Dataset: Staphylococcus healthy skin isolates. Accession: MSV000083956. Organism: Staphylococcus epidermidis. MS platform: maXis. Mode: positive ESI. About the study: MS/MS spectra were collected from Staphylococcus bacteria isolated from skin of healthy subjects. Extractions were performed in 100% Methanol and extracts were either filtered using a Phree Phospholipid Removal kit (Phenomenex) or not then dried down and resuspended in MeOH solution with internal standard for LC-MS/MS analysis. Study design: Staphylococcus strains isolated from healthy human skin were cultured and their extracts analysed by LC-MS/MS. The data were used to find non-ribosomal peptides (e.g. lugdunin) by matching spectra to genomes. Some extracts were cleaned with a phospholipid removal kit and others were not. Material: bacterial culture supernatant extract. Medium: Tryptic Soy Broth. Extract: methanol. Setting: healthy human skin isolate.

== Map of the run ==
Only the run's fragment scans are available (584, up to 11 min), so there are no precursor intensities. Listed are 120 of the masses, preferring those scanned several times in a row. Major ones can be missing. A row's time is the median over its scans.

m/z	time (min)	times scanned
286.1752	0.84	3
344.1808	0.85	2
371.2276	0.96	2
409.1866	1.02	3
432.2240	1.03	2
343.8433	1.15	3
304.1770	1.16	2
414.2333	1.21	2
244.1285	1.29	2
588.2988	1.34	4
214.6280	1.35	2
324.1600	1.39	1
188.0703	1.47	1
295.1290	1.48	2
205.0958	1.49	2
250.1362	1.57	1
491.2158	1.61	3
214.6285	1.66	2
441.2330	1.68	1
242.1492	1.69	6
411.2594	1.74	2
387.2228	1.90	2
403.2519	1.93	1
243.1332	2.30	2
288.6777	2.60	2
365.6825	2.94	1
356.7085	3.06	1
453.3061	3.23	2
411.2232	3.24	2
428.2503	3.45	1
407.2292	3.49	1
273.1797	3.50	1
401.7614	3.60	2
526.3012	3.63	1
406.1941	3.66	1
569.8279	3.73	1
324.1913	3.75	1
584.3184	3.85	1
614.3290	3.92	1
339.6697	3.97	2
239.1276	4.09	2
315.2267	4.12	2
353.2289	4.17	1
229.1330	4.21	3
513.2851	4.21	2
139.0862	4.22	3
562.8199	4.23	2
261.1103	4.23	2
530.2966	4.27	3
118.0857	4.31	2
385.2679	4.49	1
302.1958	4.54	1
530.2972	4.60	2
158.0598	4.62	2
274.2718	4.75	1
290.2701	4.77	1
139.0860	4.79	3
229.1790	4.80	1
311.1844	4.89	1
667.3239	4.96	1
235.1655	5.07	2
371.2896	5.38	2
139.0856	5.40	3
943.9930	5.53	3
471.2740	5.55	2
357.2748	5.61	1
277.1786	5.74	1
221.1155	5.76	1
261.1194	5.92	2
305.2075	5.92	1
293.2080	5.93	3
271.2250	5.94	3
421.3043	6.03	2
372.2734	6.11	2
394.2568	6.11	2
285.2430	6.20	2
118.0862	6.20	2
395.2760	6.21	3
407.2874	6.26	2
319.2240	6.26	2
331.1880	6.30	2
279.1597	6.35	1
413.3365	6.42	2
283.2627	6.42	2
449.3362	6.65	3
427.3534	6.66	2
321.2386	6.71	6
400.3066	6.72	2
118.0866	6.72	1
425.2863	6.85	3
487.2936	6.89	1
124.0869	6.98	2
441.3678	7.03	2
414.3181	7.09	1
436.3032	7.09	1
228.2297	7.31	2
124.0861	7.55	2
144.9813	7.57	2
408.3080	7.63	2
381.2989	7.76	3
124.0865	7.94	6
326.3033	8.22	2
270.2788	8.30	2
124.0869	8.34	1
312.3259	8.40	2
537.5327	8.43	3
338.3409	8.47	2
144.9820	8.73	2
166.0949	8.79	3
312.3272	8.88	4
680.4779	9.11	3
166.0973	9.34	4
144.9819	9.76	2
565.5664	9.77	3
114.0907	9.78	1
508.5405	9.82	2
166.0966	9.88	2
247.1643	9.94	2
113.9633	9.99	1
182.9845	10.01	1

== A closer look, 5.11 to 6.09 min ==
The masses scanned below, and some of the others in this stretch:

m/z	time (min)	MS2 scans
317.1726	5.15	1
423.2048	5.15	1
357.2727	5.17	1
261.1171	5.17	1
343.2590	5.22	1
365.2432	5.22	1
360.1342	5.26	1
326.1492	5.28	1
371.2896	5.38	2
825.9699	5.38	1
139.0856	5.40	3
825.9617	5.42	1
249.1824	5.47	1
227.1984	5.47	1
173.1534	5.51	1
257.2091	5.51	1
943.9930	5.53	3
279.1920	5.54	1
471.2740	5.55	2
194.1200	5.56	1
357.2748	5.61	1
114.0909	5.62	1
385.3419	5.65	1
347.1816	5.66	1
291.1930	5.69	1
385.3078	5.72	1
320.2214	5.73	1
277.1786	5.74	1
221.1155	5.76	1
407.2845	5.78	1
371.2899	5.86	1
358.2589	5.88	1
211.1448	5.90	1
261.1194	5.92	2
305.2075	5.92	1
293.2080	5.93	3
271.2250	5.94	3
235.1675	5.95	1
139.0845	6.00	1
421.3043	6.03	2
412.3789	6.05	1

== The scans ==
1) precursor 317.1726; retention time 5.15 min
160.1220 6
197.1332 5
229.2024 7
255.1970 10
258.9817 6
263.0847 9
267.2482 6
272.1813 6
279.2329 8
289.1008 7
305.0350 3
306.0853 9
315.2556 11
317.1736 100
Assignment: Best ion formula, uncertain: C17H26NaO4+. Another ion of the same compound would help confirm this.

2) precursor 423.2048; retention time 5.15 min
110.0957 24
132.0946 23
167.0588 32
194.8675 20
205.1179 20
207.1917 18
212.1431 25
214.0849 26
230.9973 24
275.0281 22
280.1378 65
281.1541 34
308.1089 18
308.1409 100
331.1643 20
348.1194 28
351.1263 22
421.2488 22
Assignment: C23H27N4O4+; most likely C23H26N4O4 as [M+H]+. No structure assigned. This scan alone may not settle the call. Confidence 0.87.
Possible structures for C23H26N4O4 [M+H]+ (probability):
  15% CCC(C)C(NC(=O)c1cc2c(cn1)[nH]c1ccccc12)C(=O)N1CCCC1C(=O)O
  12% CC(C)CC(NC(=O)c1cc2c(cn1)[nH]c1ccccc12)C(=O)N1CCCC1C(=O)O
  73% none of these
Annotated peaks:
  348.1194 C21H18NO4+ (C2H9N3 lost)
  331.1643 C18H23N2O4+ (C5H4N2 lost)
  308.1409 C18H18N3O2+
  308.1089 C22H14NO+
  281.1541 C19H21O2+
  214.0849 C13H12NO2+
  212.1431 C15H18N+
  205.1179 C8H17N2O4+
  167.0588 C11H7N2+
  110.0957 C7H12N+

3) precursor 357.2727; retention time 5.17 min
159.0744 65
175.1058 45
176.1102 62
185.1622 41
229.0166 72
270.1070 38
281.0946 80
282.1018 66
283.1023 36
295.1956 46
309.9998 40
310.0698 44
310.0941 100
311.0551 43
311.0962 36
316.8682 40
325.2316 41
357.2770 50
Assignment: The ion is C19H37N2O4+. This scan alone may not settle the call. Some main peaks are unassigned, so the spectrum may be mixed.

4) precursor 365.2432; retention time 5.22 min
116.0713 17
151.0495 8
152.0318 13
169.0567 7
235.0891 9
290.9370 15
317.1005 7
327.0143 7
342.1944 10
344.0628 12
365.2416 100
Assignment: The ion is C18H34N2NaO4+. Another ion of the same compound would help confirm this.

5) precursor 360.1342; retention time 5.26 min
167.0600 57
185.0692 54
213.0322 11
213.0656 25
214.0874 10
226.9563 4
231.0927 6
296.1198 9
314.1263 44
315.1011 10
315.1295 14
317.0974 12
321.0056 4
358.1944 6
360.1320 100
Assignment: [M+H]+ of C21H17N3O3, probably O=C(NC(Cc1ccccc1)C(=O)O)c1nccc2c1[nH]c1ccccc12. Confidence 0.70.
Possible structures for C21H17N3O3 [M+H]+ (probability):
  70% O=C(NC(Cc1ccccc1)C(=O)O)c1nccc2c1[nH]c1ccccc12
  6% O=C(NC(Cc1ccccc1)C(=O)O)c1cc2c(cn1)[nH]c1ccccc12
  24% none of these
Annotated peaks:
  360.1320 C21H18N3O3+ (precursor)
  314.1263 C20H16N3O+ (CH2O2 lost)
  296.1198 C20H14N3+ (CH2O2 + H2O lost)
  231.0927 C16H11N2+
  214.0874 C13H12NO2+
  213.0656 C12H9N2O2+
  185.0692 C11H9N2O+
  167.0600 C11H7N2+ (piece *c1nccc2c1[nH]c1ccccc12)

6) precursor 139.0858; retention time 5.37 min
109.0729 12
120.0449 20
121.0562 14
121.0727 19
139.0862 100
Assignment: Best ion formula, uncertain: C7H11N2O+.

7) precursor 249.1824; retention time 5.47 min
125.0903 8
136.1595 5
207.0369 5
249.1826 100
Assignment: Best ion formula, uncertain: C14H26NaO2+. Another ion of the same compound would help confirm this.

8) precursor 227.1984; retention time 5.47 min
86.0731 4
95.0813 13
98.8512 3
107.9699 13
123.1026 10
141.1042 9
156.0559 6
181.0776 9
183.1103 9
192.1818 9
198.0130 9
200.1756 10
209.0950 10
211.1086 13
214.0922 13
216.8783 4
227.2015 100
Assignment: Best ion formula, uncertain: C14H27O2+. This scan alone may not settle the call.

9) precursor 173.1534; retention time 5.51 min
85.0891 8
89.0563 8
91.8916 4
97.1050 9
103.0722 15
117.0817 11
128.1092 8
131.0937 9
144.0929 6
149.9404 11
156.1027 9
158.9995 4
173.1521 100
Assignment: The ion is C10H21O2+. This scan alone may not settle the call.

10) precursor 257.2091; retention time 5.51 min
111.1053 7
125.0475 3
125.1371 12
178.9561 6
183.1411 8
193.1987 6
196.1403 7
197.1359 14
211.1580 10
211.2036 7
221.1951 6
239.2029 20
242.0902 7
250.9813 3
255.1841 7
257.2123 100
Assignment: Best ion formula, uncertain: C15H29O3+. This scan alone may not settle the call.

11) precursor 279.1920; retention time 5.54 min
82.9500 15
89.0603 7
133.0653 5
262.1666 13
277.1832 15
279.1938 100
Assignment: Best ion formula, uncertain: C15H28NaO3+. Another ion of the same compound would help confirm this.

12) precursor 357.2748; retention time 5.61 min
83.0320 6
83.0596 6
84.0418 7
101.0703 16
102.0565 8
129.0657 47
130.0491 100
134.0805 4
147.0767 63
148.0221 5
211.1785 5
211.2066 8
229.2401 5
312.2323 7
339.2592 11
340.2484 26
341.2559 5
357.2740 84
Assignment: Tentatively Gln-C14:0, CCCCCCCCCCCCCC(=O)NC(CCC(N)=O)C(=O)O or a related isomer (C19H36N2O4, [M+H]+). Confidence 0.67.
Annotated peaks:
  357.2740 C19H37N2O4+ (precursor)
  340.2484 C19H34NO4+ (NH3 lost)
  211.2066 C14H27O+
  211.1785 C12H23N2O+
  147.0767 C5H11N2O3+
  134.0805 C5H12NO3+
  130.0491 C5H8NO3+
  129.0657 C5H9N2O2+
  102.0565 C4H8NO2+
  101.0703 C4H9N2O+
  83.0596 C4H7N2+

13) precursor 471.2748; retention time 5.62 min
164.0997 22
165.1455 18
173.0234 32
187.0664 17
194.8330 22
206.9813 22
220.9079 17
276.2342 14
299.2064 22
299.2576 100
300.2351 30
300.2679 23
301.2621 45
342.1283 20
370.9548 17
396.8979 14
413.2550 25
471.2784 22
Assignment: Best ion formula, uncertain: C21H44O9P+. This scan alone may not settle the call.

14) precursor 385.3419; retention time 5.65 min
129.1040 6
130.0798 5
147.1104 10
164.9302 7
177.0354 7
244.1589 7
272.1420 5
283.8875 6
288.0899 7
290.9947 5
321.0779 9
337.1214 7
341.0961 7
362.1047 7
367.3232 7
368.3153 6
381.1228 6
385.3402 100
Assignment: The ion is C22H45N2O3+. This scan alone may not settle the call.

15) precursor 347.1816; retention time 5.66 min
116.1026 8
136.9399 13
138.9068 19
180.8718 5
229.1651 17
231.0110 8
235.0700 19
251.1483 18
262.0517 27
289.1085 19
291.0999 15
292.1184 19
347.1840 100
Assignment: The ion is C18H28NaO5+. Another ion of the same compound would help confirm this. Some main peaks are unassigned, so the spectrum may be mixed.

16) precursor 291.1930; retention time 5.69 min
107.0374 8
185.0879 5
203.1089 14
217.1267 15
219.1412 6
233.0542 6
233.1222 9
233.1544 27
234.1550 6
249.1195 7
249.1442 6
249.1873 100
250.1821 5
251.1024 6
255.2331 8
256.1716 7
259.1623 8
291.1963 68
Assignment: The ion is C18H27O3+. This scan alone may not settle the call. Confidence 0.91.
Possible structures for C18H26O3 [M+H]+ (probability):
  12% Octinoxate, CCCCC(CC)COC(=O)C=Cc1ccc(OC)cc1
  3% COc1cc(C)c(OC(C)=O)c2c1C(C)CCC2C(C)C
  85% none of these
Annotated peaks:
  291.1963 C18H27O3+ (precursor)
  249.1873 C16H25O2+ (C2H2O lost)
  233.1544 C15H21O2+ (C3H6O lost)

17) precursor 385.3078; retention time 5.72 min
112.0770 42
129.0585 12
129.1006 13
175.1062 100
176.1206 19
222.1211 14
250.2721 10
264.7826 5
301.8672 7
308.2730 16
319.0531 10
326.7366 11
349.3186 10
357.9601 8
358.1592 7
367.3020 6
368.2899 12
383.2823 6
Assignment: Best ion formula, uncertain: C21H41N2O4+. This scan alone may not settle the call. Confidence 0.77.
Annotated peaks:
  175.1062 C7H15N2O3+
  129.1006 C6H13N2O+
  112.0770 C6H10NO+

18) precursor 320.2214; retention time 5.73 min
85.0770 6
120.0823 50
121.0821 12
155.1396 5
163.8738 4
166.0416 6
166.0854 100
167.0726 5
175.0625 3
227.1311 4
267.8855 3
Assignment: [M+H]+ of C19H29NO3, probably Phe-C10:0, CCCCCCCCCC(=O)NC(Cc1ccccc1)C(=O)O. Confidence 0.76.
Possible structures for C19H29NO3 [M+H]+ (probability):
  76% Phe-C10:0, CCCCCCCCCC(=O)NC(Cc1ccccc1)C(=O)O
  24% none of these
Annotated peaks:
  166.0854 C9H12NO2+ (piece *NC(Cc1ccccc1)C(=O)O)
  120.0823 C8H10N+ phenylalanine immonium

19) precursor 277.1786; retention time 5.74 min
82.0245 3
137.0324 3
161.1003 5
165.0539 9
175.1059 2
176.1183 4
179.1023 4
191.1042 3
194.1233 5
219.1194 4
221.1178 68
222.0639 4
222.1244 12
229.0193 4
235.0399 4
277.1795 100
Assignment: Best ion formula, uncertain: C17H25O3+. This scan alone may not settle the call. Confidence 0.81.
Annotated peaks:
  277.1795 C17H25O3+ (precursor)
  221.1178 C13H17O3+ (C4H8 lost)
  191.1042 C12H15O2+ (C5H10O lost)
  165.0539 C9H9O3+

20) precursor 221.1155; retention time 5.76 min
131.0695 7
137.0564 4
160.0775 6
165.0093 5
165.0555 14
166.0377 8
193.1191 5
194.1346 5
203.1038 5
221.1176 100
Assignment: The ion is C13H17O3+. This scan alone may not settle the call.

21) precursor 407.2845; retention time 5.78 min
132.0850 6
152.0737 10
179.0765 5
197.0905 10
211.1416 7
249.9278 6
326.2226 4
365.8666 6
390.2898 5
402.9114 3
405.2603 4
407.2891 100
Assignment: Best ion formula, uncertain: C21H40N2NaO4+. Another ion of the same compound would help confirm this.

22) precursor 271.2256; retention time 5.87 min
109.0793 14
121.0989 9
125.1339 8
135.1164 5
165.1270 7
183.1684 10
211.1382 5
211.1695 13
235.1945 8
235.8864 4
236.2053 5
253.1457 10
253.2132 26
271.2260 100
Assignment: Best ion formula, uncertain: C16H31O3+.

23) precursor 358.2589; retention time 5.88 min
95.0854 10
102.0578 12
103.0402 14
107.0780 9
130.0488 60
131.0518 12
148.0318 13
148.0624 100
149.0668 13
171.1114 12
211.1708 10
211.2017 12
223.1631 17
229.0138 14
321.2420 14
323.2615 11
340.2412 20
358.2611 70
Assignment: The ion is C19H36NO5+. Some main peaks are unassigned, so the spectrum may be mixed.

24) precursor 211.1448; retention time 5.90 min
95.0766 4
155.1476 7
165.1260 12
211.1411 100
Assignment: Best ion formula, uncertain: C11H19N2O2+. This scan alone may not settle the call.

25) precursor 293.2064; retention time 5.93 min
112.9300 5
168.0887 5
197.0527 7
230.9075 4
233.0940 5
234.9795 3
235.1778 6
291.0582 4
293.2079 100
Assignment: Best ion formula, uncertain: C16H30NaO3+. Another ion of the same compound would help confirm this.

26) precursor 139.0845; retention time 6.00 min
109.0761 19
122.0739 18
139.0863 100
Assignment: C7H11N2O+; most likely C7H10N2O as [M+H]+. No structure assigned. This scan alone may not settle the call. Confidence 0.78.
Possible structures for C7H10N2O [M+H]+ (probability):
  26% 2-(1H-imidazol-2-yl)but-3-en-1-ol, C=CC(CO)c1ncc[nH]1
  6% 3-(2-methyl-1H-imidazol-5-yl)prop-2-en-1-ol, Cc1ncc(C=CCO)[nH]1
  4% [(2-methyl-3-pyridinyl)amino]methanol, Cc1ncccc1NCO
  64% none of these
Annotated peaks:
  139.0863 C7H11N2O+ (precursor)
  109.0761 C6H9N2+ (CH2O lost)

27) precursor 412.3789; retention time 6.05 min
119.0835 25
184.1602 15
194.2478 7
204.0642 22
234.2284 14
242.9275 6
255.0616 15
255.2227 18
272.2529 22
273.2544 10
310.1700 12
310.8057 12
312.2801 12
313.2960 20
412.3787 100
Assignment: The ion is C25H50NO3+. This scan alone may not settle the call.

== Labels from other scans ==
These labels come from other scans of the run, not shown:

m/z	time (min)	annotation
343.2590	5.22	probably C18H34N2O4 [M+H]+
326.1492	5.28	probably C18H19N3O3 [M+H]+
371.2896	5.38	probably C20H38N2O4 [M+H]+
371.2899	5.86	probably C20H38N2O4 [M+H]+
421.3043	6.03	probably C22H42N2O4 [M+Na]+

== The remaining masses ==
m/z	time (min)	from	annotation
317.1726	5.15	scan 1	tentatively C17H26NaO4+
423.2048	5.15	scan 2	probably C23H26N4O4 [M+H]+
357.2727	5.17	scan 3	probably C19H37N2O4+ (the spectrum may be mixed)
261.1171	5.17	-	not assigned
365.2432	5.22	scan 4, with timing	probably [M+Na]+ of the molecule that gives 343.2590 (C18H34N2O4)
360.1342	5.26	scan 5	likely O=C(NC(Cc1ccccc1)C(=O)O)c1nccc2c1[nH]c1ccccc12, C21H17N3O3 [M+H]+
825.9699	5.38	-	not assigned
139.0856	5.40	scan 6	tentatively C7H11N2O+
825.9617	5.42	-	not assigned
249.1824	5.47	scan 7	tentatively C14H26NaO2+
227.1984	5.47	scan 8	tentatively C14H27O2+
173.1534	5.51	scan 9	probably C10H21O2+
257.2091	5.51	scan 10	tentatively C15H29O3+
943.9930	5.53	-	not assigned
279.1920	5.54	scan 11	tentatively C15H28NaO3+
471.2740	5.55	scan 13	tentatively C21H44O9P+
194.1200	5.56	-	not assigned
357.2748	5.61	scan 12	tentatively Gln-C14:0 or an isomer, C19H36N2O4 [M+H]+
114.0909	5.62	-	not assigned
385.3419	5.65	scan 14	probably C22H45N2O3+
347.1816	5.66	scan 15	probably C18H28NaO5+ (the spectrum may be mixed)
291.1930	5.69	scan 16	probably C18H27O3+
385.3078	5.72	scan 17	tentatively C21H41N2O4+
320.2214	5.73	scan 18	likely Phe-C10:0, C19H29NO3 [M+H]+
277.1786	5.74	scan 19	tentatively C17H25O3+
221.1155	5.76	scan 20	probably C13H17O3+
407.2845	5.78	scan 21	tentatively C21H40N2NaO4+
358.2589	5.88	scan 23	probably C19H36NO5+ (the spectrum may be mixed)
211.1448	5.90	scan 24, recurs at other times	tentatively C11H19N2O2+ (perhaps background, or a peak's tail)
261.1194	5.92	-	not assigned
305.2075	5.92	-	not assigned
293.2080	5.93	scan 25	tentatively C16H30NaO3+
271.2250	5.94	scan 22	tentatively C16H31O3+
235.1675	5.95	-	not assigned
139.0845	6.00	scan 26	probably C7H10N2O [M+H]+
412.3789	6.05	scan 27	probably C25H50NO3+

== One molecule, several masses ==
- At 5.22 min, 2 masses probably come from one molecule, C18H34N2O4: 343.2590 [M+H]+ and 365.2432 [M+Na]+.